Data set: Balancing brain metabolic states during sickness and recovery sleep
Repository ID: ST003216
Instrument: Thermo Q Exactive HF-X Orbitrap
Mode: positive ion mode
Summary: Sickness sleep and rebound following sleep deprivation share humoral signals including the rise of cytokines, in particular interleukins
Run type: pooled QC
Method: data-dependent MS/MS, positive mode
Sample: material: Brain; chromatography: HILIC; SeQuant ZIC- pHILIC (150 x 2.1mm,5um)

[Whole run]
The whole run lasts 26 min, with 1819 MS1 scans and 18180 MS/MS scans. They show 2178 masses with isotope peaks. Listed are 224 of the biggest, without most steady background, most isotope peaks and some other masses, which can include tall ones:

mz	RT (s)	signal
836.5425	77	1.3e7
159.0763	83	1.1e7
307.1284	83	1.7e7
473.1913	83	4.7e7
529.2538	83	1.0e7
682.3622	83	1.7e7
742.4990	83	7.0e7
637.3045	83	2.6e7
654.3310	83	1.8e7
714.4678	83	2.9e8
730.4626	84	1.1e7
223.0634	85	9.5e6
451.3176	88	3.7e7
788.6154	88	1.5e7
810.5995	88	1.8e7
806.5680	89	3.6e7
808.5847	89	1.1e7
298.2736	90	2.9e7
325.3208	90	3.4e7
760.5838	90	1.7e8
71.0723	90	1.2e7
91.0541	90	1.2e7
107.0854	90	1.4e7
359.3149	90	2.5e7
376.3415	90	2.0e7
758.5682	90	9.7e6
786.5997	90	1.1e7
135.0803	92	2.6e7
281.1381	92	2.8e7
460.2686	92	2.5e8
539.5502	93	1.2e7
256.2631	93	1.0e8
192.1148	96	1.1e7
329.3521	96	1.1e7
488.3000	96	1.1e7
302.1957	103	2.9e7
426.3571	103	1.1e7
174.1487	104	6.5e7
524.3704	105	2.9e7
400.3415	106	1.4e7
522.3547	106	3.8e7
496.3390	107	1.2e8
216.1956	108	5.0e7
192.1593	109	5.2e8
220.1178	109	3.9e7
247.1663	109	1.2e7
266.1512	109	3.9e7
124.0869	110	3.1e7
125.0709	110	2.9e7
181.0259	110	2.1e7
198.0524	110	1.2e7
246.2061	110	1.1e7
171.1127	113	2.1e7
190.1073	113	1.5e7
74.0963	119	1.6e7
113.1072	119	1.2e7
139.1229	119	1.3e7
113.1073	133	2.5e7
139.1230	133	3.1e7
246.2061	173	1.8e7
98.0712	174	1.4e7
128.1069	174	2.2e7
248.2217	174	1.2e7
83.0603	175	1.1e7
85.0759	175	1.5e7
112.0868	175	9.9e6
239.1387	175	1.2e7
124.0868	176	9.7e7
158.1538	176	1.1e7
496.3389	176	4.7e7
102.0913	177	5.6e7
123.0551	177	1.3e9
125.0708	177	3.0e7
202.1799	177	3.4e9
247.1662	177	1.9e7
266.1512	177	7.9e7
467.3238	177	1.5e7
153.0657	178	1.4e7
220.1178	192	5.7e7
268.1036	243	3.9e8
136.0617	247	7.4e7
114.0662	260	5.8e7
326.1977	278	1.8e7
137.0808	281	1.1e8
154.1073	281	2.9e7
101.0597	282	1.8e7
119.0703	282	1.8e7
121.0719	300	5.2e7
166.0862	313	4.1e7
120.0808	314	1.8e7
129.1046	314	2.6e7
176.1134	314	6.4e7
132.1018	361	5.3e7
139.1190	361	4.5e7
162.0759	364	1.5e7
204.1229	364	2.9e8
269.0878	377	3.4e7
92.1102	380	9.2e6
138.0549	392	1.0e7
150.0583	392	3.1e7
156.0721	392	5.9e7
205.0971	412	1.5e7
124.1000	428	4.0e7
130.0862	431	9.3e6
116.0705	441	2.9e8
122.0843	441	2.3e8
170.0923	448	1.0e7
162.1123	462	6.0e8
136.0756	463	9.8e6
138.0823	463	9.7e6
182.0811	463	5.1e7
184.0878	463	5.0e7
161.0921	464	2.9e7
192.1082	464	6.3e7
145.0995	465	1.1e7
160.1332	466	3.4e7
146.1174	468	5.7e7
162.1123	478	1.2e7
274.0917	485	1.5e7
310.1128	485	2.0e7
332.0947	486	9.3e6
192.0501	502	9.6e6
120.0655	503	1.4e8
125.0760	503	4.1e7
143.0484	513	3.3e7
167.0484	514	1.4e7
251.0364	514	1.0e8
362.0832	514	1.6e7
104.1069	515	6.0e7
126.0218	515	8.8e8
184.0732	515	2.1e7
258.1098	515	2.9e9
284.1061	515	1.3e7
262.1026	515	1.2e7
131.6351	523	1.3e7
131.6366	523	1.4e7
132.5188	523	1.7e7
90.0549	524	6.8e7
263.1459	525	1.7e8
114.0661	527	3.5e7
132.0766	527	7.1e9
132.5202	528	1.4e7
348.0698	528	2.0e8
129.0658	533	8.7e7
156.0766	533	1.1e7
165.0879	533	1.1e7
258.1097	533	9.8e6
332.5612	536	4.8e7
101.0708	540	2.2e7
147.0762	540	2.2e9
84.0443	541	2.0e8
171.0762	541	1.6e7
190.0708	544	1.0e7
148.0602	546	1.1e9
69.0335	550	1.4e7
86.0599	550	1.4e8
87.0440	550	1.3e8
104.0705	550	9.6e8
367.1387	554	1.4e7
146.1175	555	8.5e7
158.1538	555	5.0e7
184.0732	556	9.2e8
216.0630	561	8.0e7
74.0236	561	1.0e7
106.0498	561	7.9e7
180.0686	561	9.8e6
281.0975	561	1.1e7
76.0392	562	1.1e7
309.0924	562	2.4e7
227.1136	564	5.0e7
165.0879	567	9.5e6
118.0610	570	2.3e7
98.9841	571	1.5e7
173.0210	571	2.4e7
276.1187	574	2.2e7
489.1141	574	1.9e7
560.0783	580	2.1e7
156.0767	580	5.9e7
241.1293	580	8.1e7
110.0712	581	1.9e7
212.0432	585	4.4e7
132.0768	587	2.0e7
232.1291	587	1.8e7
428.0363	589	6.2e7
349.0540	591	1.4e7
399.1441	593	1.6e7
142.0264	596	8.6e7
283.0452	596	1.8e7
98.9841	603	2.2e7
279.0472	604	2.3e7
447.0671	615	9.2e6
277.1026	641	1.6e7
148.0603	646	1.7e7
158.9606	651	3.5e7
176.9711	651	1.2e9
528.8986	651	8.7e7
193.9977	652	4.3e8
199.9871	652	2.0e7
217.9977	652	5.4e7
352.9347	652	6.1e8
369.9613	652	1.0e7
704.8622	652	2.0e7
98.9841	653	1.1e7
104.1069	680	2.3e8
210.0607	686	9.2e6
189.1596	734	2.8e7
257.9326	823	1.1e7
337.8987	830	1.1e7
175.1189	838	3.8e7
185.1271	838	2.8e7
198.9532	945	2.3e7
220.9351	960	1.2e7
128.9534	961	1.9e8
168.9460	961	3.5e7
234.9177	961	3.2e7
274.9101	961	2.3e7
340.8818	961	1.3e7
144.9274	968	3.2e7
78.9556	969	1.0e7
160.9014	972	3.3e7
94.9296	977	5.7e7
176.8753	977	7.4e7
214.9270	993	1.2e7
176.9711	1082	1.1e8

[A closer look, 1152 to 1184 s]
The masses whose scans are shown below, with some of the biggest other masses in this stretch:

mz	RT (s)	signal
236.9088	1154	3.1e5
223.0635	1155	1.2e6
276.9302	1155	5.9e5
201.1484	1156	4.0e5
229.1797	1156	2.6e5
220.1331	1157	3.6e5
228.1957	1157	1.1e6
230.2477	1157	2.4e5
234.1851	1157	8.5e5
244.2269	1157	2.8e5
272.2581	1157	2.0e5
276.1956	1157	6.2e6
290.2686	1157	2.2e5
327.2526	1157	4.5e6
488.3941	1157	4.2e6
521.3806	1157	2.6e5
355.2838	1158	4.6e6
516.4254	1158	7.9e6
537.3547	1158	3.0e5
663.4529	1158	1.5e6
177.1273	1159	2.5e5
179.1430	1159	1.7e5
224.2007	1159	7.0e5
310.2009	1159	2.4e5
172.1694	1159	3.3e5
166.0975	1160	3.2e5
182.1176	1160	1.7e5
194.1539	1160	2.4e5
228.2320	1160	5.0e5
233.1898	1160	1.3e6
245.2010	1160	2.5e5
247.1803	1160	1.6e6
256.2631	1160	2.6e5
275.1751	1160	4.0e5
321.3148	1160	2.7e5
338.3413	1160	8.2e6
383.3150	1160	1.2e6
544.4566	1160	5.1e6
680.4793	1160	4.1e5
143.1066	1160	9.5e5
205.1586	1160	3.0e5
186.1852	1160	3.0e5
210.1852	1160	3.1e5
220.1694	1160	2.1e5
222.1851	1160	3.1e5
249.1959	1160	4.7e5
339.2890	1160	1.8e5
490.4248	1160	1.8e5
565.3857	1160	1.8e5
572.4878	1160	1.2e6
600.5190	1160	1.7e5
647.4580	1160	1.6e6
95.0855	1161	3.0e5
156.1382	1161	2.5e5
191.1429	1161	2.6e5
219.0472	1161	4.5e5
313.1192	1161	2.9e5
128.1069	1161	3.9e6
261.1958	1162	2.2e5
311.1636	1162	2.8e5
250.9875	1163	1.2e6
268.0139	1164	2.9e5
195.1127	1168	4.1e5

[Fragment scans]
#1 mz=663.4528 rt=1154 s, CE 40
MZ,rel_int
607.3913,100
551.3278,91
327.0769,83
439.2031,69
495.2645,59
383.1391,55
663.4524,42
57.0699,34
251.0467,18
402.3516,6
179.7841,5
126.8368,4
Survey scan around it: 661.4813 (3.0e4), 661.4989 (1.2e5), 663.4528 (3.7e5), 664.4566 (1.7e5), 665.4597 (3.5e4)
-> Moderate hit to Tris(2,4-di-tert-butylphenyl)phosphate, CC(C)(C)c1ccc(OP(=O)(Oc2ccc(C(C)(C)C)cc2C(C)(C)C)Oc2ccc(C(C)(C)C)cc2C(C)(C)C)c(C(C)(C)C)c1; C42H63O4P as [M+H]+. The formula is firmer than the structure. Compound class: Organic acids and derivatives / Organic phosphoric acids and derivatives.
Assigned peaks:
327.0769: C18H16O4P+
383.1391: C22H24O4P+
439.2031: C26H32O4P+
495.2645: C30H40O4P+
551.3278: C34H48O4P+
607.3913: C38H56O4P+
663.4524: C42H64O4P+ (precursor)

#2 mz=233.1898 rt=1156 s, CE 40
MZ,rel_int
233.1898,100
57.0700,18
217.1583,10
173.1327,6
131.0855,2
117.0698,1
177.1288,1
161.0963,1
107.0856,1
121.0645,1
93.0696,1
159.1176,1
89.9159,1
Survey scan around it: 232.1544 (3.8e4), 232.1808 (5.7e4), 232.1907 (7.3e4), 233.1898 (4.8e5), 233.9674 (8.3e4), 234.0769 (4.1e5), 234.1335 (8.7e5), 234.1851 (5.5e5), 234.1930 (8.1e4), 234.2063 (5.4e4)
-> Composition C16H25O+; not identified further. May be an in-source fragment. Confidence 0.98.
Assigned peaks:
57.0700: C4H9+
93.0696: C7H9+
107.0856: C8H11+
117.0698: C9H9+
121.0645: C8H9O+
131.0855: C10H11+
159.1176: C12H15+
161.0963: C11H13O+
173.1327: C13H17+
217.1583: C15H21O+
233.1898: C16H25O+ (precursor)

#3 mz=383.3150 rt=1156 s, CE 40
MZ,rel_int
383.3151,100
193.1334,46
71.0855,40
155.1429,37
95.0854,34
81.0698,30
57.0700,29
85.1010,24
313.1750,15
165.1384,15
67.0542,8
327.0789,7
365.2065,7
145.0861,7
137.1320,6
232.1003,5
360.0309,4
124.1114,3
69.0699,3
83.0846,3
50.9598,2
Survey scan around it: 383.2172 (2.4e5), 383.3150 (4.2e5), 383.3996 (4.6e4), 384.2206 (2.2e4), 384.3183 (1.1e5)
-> Tentative composition C23H43O4+. May be an in-source fragment. Confidence 0.50.
Assigned peaks:
57.0700: C4H9+
67.0542: C5H7+
69.0699: C5H9+
71.0855: C5H11+
81.0698: C6H9+
83.0846: C6H11+
85.1010: C6H13+
95.0854: C7H11+
137.1320: C10H17+
145.0861: C7H13O3+
155.1429: C10H19O+
383.3151: C23H43O4+ (precursor)

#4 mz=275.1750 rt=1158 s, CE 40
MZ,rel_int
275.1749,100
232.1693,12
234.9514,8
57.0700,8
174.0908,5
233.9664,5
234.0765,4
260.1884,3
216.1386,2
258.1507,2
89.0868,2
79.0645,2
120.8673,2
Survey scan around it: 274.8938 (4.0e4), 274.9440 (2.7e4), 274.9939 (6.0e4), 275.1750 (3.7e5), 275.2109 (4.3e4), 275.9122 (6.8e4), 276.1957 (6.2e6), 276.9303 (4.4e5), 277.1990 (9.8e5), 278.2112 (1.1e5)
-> Tentative composition C16H23N2O2+.

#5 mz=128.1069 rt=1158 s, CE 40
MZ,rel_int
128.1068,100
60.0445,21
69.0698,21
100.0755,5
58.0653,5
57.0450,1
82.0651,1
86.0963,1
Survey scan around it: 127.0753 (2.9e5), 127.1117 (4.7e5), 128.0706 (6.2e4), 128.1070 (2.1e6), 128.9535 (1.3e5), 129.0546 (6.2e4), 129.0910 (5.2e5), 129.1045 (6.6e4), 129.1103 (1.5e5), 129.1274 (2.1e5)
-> Composition C7H14NO+; not identified further. Confidence 1.00.
Assigned peaks:
58.0653: C3H8N+
60.0445: C2H6NO+
69.0698: C5H9+
82.0651: C5H8N+
86.0963: C5H12N+
100.0755: C5H10NO+
128.1068: C7H14NO+ (precursor)

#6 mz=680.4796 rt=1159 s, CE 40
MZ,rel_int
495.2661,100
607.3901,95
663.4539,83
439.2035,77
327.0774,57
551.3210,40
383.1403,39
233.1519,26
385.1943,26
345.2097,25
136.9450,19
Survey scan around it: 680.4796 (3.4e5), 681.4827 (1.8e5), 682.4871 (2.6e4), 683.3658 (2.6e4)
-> Appears at about the same time as scan 1, and the two masses fit one molecule, C42H63O4P, as [M+H]+ there and [M+NH4]+ here. The ion is then C42H67NO4P+.
Assigned peaks:
327.0774: C18H16O4P+
345.2097: C24H27NO+•
383.1403: C22H24O4P+
439.2035: C26H32O4P+
495.2661: C30H40O4P+
607.3901: C38H56O4P+
663.4539: C42H64O4P+

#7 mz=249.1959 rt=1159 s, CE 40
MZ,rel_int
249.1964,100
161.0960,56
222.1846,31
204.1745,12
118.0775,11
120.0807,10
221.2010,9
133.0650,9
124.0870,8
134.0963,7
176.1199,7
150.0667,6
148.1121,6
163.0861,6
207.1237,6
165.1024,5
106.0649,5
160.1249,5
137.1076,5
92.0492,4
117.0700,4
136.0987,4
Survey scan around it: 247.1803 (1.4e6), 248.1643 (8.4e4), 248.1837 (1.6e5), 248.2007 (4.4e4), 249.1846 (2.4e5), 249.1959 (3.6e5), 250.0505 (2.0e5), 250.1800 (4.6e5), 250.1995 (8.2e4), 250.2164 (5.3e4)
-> Tentative composition C15H25N2O+. Confidence 0.51.
Assigned peaks:
92.0492: C6H6N+
106.0649: C7H8N+
117.0700: C9H9+
118.0775: C9H10+•
120.0807: C8H10N+
133.0650: C9H9O+
134.0963: C9H12N+
137.1076: C8H13N2+
148.1121: C10H14N+
161.0960: C11H13O+
163.0861: C9H11N2O+
165.1024: C9H13N2O+
176.1199: C12H16O+•
204.1745: C14H22N+
221.2010: C14H25N2+
222.1846: C14H24NO+
249.1964: C15H25N2O+ (precursor)

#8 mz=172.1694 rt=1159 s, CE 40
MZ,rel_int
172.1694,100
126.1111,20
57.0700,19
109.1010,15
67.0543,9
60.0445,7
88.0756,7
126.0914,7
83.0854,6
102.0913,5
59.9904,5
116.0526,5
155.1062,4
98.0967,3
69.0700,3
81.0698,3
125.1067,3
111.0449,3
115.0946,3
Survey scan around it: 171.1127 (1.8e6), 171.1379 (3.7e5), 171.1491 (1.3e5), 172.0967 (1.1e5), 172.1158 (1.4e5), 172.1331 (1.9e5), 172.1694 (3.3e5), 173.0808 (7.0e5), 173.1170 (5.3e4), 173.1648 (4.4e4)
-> Tentative composition C10H22NO+. Confidence 0.83. The spectrum may be mixed.
Assigned peaks:
57.0700: C4H9+
60.0445: C2H6NO+
67.0543: C5H7+
69.0700: C5H9+
81.0698: C6H9+
83.0854: C6H11+
88.0756: C4H10NO+
98.0967: C6H12N+
102.0913: C5H12NO+
109.1010: C8H13+
172.1694: C10H22NO+ (precursor)
Structure candidates for C10H21NO [M+H]+, most likely first:
0.16 Decanamide, CCCCCCCCCC(N)=O
0.08 WS-23, CNC(=O)C(C)(C(C)C)C(C)C
0.76 other

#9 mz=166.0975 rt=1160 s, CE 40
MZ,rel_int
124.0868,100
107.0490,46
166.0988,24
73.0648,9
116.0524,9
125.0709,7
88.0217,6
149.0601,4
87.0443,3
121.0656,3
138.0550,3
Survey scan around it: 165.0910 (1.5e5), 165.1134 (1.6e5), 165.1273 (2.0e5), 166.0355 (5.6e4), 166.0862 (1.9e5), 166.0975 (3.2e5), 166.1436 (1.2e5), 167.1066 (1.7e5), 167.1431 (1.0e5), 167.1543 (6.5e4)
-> Tentative composition C8H12N3O+. Confidence 0.81. The spectrum may be mixed.
Assigned peaks:
73.0648: C4H9O+
107.0490: C7H7O+
124.0868: C6H10N3+
125.0709: C6H9N2O+
166.0988: C8H12N3O+ (precursor)
Structure candidates for C8H11N3O [M+H]+, most likely first:
0.04 CC(=O)Nc1ccc(C)c(N)n1 (in silico)
0.03 CC(=O)Nc1cc(C)cc(N)n1 (in silico)
0.03 CC(=O)Nc1nc(N)ccc1C (in silico)
0.90 other

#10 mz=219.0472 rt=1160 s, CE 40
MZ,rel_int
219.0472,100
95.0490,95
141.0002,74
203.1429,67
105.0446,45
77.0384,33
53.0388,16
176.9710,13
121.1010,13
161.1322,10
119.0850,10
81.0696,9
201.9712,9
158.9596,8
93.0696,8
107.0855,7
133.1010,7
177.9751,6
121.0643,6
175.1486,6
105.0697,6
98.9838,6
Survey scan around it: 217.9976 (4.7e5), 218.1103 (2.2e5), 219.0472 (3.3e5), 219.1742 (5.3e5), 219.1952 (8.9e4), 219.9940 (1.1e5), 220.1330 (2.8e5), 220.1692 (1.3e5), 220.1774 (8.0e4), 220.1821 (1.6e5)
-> Diphenylsulfone, O=S(=O)(c1ccccc1)c1ccccc1; C12H10O2S, [M+H]+. No standard was run. Confidence 0.91. Class: Benzene and substituted derivatives.
Assigned peaks:
53.0388: C4H5+
77.0384: C6H5+ phenyl
95.0490: C6H7O+
105.0697: C8H9+
119.0850: C9H11+
121.0643: C8H9O+
141.0002: C6H5O2S+ from *S(=O)(=O)c1ccccc1
219.0472: C12H11O2S+ (precursor)
Structure candidates for C12H10O2S [M+H]+, most likely first:
0.91 Diphenylsulfone, O=S(=O)(c1ccccc1)c1ccccc1
0.09 other

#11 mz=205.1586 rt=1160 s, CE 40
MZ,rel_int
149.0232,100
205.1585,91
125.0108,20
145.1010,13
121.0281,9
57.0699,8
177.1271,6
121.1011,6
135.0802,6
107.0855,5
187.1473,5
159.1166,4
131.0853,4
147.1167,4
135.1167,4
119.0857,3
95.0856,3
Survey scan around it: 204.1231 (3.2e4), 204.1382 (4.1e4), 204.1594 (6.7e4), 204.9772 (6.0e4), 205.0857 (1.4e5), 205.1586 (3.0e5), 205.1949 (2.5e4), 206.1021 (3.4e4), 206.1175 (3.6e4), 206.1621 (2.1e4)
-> Composition C14H21O+; not identified further. Much of the strong signal is not assigned to this ion.

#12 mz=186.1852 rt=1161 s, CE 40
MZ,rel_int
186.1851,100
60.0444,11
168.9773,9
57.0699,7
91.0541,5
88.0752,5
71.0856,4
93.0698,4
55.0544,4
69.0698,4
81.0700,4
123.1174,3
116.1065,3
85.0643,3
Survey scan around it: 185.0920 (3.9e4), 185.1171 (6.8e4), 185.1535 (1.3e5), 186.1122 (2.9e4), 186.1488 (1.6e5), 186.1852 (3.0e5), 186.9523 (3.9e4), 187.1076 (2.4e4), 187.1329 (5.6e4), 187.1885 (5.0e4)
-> Tentatively the lipid FA 11:0 amide (C11H23NO, [M+H]+). Confidence 0.58.
Assigned peaks:
55.0544: C4H7+
57.0699: C4H9+
60.0444: C2H6NO+
69.0698: C5H9+
71.0856: C5H11+
81.0700: C6H9+
85.0643: C5H9O+
88.0752: C4H10NO+
93.0698: C7H9+
116.1065: C6H14NO+
123.1174: C9H15+
186.1851: C11H24NO+ (precursor)

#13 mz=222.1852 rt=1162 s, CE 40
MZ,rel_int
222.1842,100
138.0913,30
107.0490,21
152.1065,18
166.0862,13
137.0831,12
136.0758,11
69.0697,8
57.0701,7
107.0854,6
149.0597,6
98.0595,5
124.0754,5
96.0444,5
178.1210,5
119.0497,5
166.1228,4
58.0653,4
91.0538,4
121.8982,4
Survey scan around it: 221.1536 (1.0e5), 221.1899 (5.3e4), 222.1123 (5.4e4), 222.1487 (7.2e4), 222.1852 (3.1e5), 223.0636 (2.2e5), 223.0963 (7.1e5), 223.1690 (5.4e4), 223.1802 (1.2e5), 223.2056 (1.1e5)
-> Tentative composition C14H24NO+. Confidence 0.85.
Assigned peaks:
57.0701: C4H9+
58.0653: C3H8N+
69.0697: C5H9+
91.0538: C7H7+
96.0444: C5H6NO+
98.0595: C5H8NO+
107.0490: C7H7O+
107.0854: C8H11+
119.0497: C8H7O+
124.0754: C7H10NO+
136.0758: C8H10NO+
137.0831: C8H11NO+•
138.0913: C8H12NO+
152.1065: C9H14NO+
166.1228: C10H16NO+
222.1842: C14H24NO+ (precursor)

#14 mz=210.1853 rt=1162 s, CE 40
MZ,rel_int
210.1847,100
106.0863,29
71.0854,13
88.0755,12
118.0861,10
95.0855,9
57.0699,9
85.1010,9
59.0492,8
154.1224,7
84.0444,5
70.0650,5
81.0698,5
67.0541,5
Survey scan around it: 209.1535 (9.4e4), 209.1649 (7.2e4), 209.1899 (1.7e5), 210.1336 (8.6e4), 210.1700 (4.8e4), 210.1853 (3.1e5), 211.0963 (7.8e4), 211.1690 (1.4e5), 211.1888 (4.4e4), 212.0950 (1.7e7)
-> Composition C13H24NO+; not identified further. Another ion of the same compound would help confirm this. Confidence 0.97.
Assigned peaks:
57.0699: C4H9+
59.0492: C3H7O+
67.0541: C5H7+
70.0650: C4H8N+
71.0854: C5H11+
81.0698: C6H9+
84.0444: C4H6NO+
85.1010: C6H13+
88.0755: C4H10NO+
95.0855: C7H11+
154.1224: C9H16NO+
210.1847: C13H24NO+ (precursor)

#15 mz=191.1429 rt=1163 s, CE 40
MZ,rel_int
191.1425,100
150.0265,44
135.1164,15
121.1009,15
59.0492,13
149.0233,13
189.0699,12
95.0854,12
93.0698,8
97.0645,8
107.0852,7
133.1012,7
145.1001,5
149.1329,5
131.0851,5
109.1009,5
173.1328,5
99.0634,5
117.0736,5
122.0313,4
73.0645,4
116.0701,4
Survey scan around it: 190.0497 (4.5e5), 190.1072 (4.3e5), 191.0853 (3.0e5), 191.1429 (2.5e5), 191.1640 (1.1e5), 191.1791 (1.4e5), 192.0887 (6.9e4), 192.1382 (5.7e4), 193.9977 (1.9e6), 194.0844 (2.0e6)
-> Composition C13H19O+; not identified further. Confidence 0.97. The spectrum may be mixed.
Assigned peaks:
59.0492: C3H7O+
73.0645: C4H9O+
93.0698: C7H9+
95.0854: C7H11+
97.0645: C6H9O+
107.0852: C8H11+
109.1009: C8H13+
121.1009: C9H13+
131.0851: C10H11+
133.1012: C10H13+
135.1164: C10H15+
145.1001: C11H13+
149.1329: C11H17+
173.1328: C13H17+
191.1425: C13H19O+ (precursor)
Structure candidates for C13H18O [M+H]+, most likely first:
0.47 Damascenone, CC=CC(=O)C1=C(C)C=CCC1(C)C
0.06 10,10-dimethyltricyclo[7.1.1.02,7]undec-2-en-4-one, CC1(C)C2CC3CCC(=O)C=C3C1C2
0.04 4-(2,4,4-trimethylcyclohexa-1,5-dien-1-yl)but-3-en-2-one, CC(=O)C=CC1=C(C)CC(C)(C)C=C1
0.43 other

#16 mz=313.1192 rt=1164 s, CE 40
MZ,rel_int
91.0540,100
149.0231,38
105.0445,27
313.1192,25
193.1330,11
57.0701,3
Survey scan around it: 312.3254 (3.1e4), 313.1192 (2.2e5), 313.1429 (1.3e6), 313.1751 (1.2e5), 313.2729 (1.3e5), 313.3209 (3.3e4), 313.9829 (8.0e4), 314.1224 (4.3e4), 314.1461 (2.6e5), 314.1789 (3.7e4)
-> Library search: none. Candidate ion formulas, none certain: C17H17N2O4+ 0.20. Small ions: 105.0445 C6H5N2+, 91.0540 C7H7+. The spectrum may be mixed.

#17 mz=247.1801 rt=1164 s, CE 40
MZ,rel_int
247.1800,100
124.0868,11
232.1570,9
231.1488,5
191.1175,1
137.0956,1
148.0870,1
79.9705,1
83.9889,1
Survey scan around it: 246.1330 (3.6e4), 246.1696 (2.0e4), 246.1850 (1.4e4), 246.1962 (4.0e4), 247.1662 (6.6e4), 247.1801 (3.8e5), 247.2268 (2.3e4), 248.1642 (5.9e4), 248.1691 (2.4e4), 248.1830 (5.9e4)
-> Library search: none. No formula scored well. Neutral losses: C4H8 to 191.1175. Small ions: 137.0956 C9H13O+.

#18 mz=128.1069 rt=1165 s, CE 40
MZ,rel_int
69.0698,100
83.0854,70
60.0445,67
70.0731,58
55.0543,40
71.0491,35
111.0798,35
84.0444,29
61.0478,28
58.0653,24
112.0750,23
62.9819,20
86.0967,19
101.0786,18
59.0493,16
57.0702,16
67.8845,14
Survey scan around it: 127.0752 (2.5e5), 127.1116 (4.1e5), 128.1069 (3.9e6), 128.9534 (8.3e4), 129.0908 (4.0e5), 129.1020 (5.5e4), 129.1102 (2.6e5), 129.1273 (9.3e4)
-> Composition C7H14NO+; not identified further. Confidence 1.00.
Assigned peaks:
55.0543: C4H7+
57.0702: C4H9+
58.0653: C3H8N+
59.0493: C3H7O+
60.0445: C2H6NO+
69.0698: C5H9+
71.0491: C4H7O+
83.0854: C6H11+
84.0444: C4H6NO+
86.0967: C5H12N+
111.0798: C7H11O+
112.0750: C6H10NO+

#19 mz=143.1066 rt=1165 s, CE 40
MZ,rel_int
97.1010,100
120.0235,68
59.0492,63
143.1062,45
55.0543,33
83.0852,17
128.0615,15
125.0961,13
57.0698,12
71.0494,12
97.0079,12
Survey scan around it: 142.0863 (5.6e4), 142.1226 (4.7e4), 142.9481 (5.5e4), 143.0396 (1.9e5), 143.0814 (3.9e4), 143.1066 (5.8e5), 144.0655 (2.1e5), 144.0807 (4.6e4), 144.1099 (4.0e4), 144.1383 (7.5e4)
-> Composition C8H15O2+; not identified further. May be an in-source fragment. Confidence 1.00.
Assigned peaks:
55.0543: C4H7+
57.0698: C4H9+
59.0492: C3H7O+
71.0494: C4H7O+
83.0852: C6H11+
97.1010: C7H13+
125.0961: C8H13O+
143.1062: C8H15O2+ (precursor)

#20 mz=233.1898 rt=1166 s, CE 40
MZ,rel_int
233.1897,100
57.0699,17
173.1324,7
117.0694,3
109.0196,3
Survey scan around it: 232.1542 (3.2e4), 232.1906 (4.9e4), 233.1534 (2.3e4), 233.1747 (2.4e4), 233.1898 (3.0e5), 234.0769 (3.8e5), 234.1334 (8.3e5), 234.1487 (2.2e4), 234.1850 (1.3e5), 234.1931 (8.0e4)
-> Composition C16H25O+; not identified further. May be an in-source fragment. Confidence 0.99.
Assigned peaks:
57.0699: C4H9+
117.0694: C9H9+
173.1324: C13H17+
233.1897: C16H25O+ (precursor)

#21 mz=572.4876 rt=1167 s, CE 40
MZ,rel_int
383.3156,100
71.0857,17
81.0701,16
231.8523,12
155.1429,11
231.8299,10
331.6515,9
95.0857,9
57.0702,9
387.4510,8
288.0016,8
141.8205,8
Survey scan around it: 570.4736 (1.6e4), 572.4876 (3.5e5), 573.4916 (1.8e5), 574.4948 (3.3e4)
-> triacylglycerol; TG 30:0; C33H62O6; [M+NH4]+. Only the total of carbons and double bonds is known.
Assigned peaks:
57.0702: C4H9+
71.0857: C5H11+
81.0701: C6H9+
95.0857: C7H11+
155.1429: C10H19O+
383.3156: C23H43O4+

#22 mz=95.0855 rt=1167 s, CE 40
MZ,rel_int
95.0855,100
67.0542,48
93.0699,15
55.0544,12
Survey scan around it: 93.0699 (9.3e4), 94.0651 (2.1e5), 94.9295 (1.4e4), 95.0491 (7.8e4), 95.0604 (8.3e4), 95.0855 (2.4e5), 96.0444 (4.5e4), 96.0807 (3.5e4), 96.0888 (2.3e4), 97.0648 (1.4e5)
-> Composition C7H11+; not identified further. Confidence 0.99.
Assigned peaks:
55.0544: C4H7+
67.0542: C5H7+
95.0855: C7H11+ (precursor)

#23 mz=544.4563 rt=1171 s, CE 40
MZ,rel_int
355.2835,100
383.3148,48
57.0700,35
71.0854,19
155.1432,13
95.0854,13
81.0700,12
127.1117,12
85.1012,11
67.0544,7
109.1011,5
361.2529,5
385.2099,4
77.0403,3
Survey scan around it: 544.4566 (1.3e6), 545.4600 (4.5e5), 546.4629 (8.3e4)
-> Ion C31H62NO6+, likely [M+NH4]+ of C31H58O6; structure open. Confidence 0.99. Class: Glycerolipids.
Assigned peaks:
57.0700: C4H9+
67.0544: C5H7+
71.0854: C5H11+
81.0700: C6H9+
85.1012: C6H13+
95.0854: C7H11+
109.1011: C8H13+
127.1117: C8H15O+
155.1432: C10H19O+
355.2835: C21H39O4+
383.3148: C23H43O4+

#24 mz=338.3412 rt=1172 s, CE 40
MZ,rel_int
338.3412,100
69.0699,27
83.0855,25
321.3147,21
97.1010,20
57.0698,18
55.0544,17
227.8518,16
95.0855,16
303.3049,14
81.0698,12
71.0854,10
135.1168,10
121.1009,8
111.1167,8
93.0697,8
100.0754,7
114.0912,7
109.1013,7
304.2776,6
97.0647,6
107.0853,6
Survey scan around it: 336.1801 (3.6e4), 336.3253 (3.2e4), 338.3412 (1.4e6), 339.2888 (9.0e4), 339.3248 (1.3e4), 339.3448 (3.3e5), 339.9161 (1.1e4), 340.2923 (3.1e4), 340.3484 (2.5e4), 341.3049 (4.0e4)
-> C22H43NO, seen as [M+H]+: FA 22:1 amide. Belongs to fatty acid amide.
Assigned peaks:
55.0544: C4H7+
57.0698: C4H9+
69.0699: C5H9+
71.0854: C5H11+
81.0698: C6H9+
83.0855: C6H11+
93.0697: C7H9+
95.0855: C7H11+
97.0647: C6H9O+
97.1010: C7H13+
100.0754: C5H10NO+
107.0853: C8H11+
109.1013: C8H13+
111.1167: C8H15+
114.0912: C6H12NO+
121.1009: C9H13+
135.1168: C10H15+
303.3049: C22H39+
321.3147: C22H41O+
338.3412: C22H44NO+ (precursor)

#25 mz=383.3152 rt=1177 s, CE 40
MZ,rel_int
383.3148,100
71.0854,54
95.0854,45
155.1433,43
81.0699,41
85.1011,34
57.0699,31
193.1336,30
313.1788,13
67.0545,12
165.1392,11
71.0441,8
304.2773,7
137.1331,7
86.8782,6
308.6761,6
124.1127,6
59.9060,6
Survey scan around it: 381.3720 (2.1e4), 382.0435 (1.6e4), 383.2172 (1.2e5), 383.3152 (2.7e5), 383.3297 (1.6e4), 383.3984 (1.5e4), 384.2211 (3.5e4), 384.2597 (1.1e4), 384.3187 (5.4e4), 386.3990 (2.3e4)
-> Comes out with scan 21, whose fragments include this mass, so it may be a piece formed before the scan. From this scan alone: Composition C23H43O4+; not identified further. Confidence 1.00. Class: Glycerolipids. May be an in-source fragment.
Assigned peaks:
57.0699: C4H9+
67.0545: C5H7+
71.0854: C5H11+
81.0699: C6H9+
85.1011: C6H13+
95.0854: C7H11+
137.1331: C10H17+
155.1433: C10H19O+
383.3148: C23H43O4+ (precursor)

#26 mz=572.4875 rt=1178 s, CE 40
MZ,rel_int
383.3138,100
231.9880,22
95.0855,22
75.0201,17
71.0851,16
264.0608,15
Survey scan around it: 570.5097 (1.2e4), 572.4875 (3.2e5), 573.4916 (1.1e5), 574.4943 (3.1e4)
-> Composition C33H66NO6+; not identified further. Confidence 0.97. Class: Glycerolipids.
Assigned peaks:
71.0851: C5H11+
95.0855: C7H11+
383.3138: C23H43O4+

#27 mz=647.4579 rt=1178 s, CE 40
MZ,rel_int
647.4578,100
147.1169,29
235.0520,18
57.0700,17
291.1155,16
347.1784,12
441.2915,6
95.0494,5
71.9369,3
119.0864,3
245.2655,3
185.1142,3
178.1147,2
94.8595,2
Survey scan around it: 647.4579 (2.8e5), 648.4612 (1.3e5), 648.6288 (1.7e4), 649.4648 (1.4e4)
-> Ion C42H64O3P+, likely [M+H]+ of C42H63O3P; structure open. Confidence 0.94. Class: Benzene and substituted derivatives.
Assigned peaks:
57.0700: C4H9+
119.0864: C9H11+
147.1169: C11H15+
235.0520: C12H12O3P+
291.1155: C23H15+
347.1784: C27H23+
647.4578: C42H64O3P+ (precursor)

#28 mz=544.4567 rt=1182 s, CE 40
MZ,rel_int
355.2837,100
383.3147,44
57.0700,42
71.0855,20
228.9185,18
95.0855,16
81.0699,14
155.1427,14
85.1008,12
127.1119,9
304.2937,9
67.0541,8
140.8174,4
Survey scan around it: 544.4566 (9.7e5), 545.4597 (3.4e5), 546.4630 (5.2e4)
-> Ion C31H62NO6+, likely [M+NH4]+ of C31H58O6; structure open. Confidence 0.98. Class: Glycerolipids.
Assigned peaks:
57.0700: C4H9+
67.0541: C5H7+
71.0855: C5H11+
81.0699: C6H9+
85.1008: C6H13+
95.0855: C7H11+
127.1119: C8H15O+
155.1427: C10H19O+
355.2837: C21H39O4+
383.3147: C23H43O4+

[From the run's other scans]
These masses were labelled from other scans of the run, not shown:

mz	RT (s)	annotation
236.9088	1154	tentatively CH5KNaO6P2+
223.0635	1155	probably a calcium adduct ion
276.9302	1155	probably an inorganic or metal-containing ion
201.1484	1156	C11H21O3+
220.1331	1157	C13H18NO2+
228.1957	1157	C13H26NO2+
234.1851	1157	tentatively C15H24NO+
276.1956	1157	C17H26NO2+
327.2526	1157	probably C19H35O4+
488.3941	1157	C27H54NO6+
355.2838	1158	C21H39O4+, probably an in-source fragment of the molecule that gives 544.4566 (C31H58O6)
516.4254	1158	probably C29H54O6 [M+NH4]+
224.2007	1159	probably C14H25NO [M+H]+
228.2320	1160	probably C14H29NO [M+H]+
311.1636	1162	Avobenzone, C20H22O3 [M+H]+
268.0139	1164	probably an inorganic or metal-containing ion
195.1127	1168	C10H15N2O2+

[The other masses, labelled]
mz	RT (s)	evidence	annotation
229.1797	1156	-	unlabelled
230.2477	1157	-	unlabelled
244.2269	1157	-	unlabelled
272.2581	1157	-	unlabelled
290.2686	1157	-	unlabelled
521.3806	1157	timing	probably [M+Na]+ of the molecule that gives 516.4254 (C29H54O6)
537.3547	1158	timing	probably [M+K]+ of the molecule that gives 516.4254 (C29H54O6)
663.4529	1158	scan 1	tentatively Tris(2,4-di-tert-butylphenyl)phosphate or an isomer, C42H63O4P [M+H]+, usually a lab contaminant
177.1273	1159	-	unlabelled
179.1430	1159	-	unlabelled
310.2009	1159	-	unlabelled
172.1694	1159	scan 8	tentatively C10H22NO+ (the spectrum may be mixed)
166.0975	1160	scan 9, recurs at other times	tentatively C8H12N3O+ (the spectrum may be mixed) (perhaps background, or a peak's tail)
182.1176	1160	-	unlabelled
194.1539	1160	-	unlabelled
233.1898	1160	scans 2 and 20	C16H25O+
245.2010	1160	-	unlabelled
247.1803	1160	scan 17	unlabelled
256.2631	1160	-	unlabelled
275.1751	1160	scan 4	tentatively C16H23N2O2+
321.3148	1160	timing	probably [M+H-NH3]+ of the molecule that gives 338.3413 (putatively FA 22:1 amide), usually a lab contaminant
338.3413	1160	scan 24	putatively FA 22:1 amide, C22H43NO [M+H]+, usually a lab contaminant
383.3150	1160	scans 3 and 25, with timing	C23H43O4+, probably an in-source fragment of the molecule that gives 572.4878 (TG 30:0)
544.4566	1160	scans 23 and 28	probably C31H58O6 [M+NH4]+
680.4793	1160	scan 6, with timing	probably [M+NH4]+ of the molecule that gives 663.4529 (tentatively Tris(2,4-di-tert-butylphenyl)phosphate or an isomer), usually a lab contaminant
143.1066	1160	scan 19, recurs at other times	C8H15O2+ (perhaps background, or a peak's tail)
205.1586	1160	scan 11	probably C14H21O+ (the spectrum may be mixed)
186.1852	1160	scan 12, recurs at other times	tentatively FA 11:0 amide, C11H23NO [M+H]+ (perhaps background, or a peak's tail)
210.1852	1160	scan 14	probably C13H24NO+
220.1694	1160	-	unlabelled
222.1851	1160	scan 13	tentatively C14H24NO+
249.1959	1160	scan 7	tentatively C15H25N2O+
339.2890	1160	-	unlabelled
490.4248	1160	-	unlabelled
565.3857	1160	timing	probably [M+K]+ of the molecule that gives 544.4566 (C31H58O6)
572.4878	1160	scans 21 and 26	TG 30:0, C33H62O6 [M+NH4]+
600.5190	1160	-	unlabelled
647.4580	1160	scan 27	probably C42H63O3P [M+H]+
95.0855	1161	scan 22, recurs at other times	C7H11+ (perhaps background, or a peak's tail)
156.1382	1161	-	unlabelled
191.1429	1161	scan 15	C13H19O+ (the spectrum may be mixed)
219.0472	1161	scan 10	Diphenylsulfone, C12H10O2S [M+H]+, usually a lab contaminant
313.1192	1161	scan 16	unlabelled
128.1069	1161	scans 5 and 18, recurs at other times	C7H14NO+ (perhaps background, or a peak's tail)
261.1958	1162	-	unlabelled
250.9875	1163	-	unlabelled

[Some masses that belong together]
- At 1158 s, 2 masses probably come from one molecule, tentatively Tris(2,4-di-tert-butylphenyl)phosphate or an isomer (C42H63O4P), usually a lab contaminant: 663.4529 [M+H]+ and 680.4793 [M+NH4]+.
- At 1158 s, 3 masses probably come from one molecule, C29H54O6: 516.4254 [M+NH4]+, 521.3806 [M+Na]+ and 537.3547 [M+K]+.
- At 1160 s, 2 masses probably come from one molecule, putatively FA 22:1 amide (C22H43NO), usually a lab contaminant: 338.3413 [M+H]+ and 321.3148 [M+H-NH3]+.
- At 1160 s, 3 masses probably come from one molecule, C31H58O6: 544.4566 [M+NH4]+, 565.3857 [M+K]+ and 355.2838 fragment.
- At 1160 s, 2 masses probably come from one molecule, TG 30:0 (C33H62O6): 572.4878 [M+NH4]+ and 383.3150 fragment.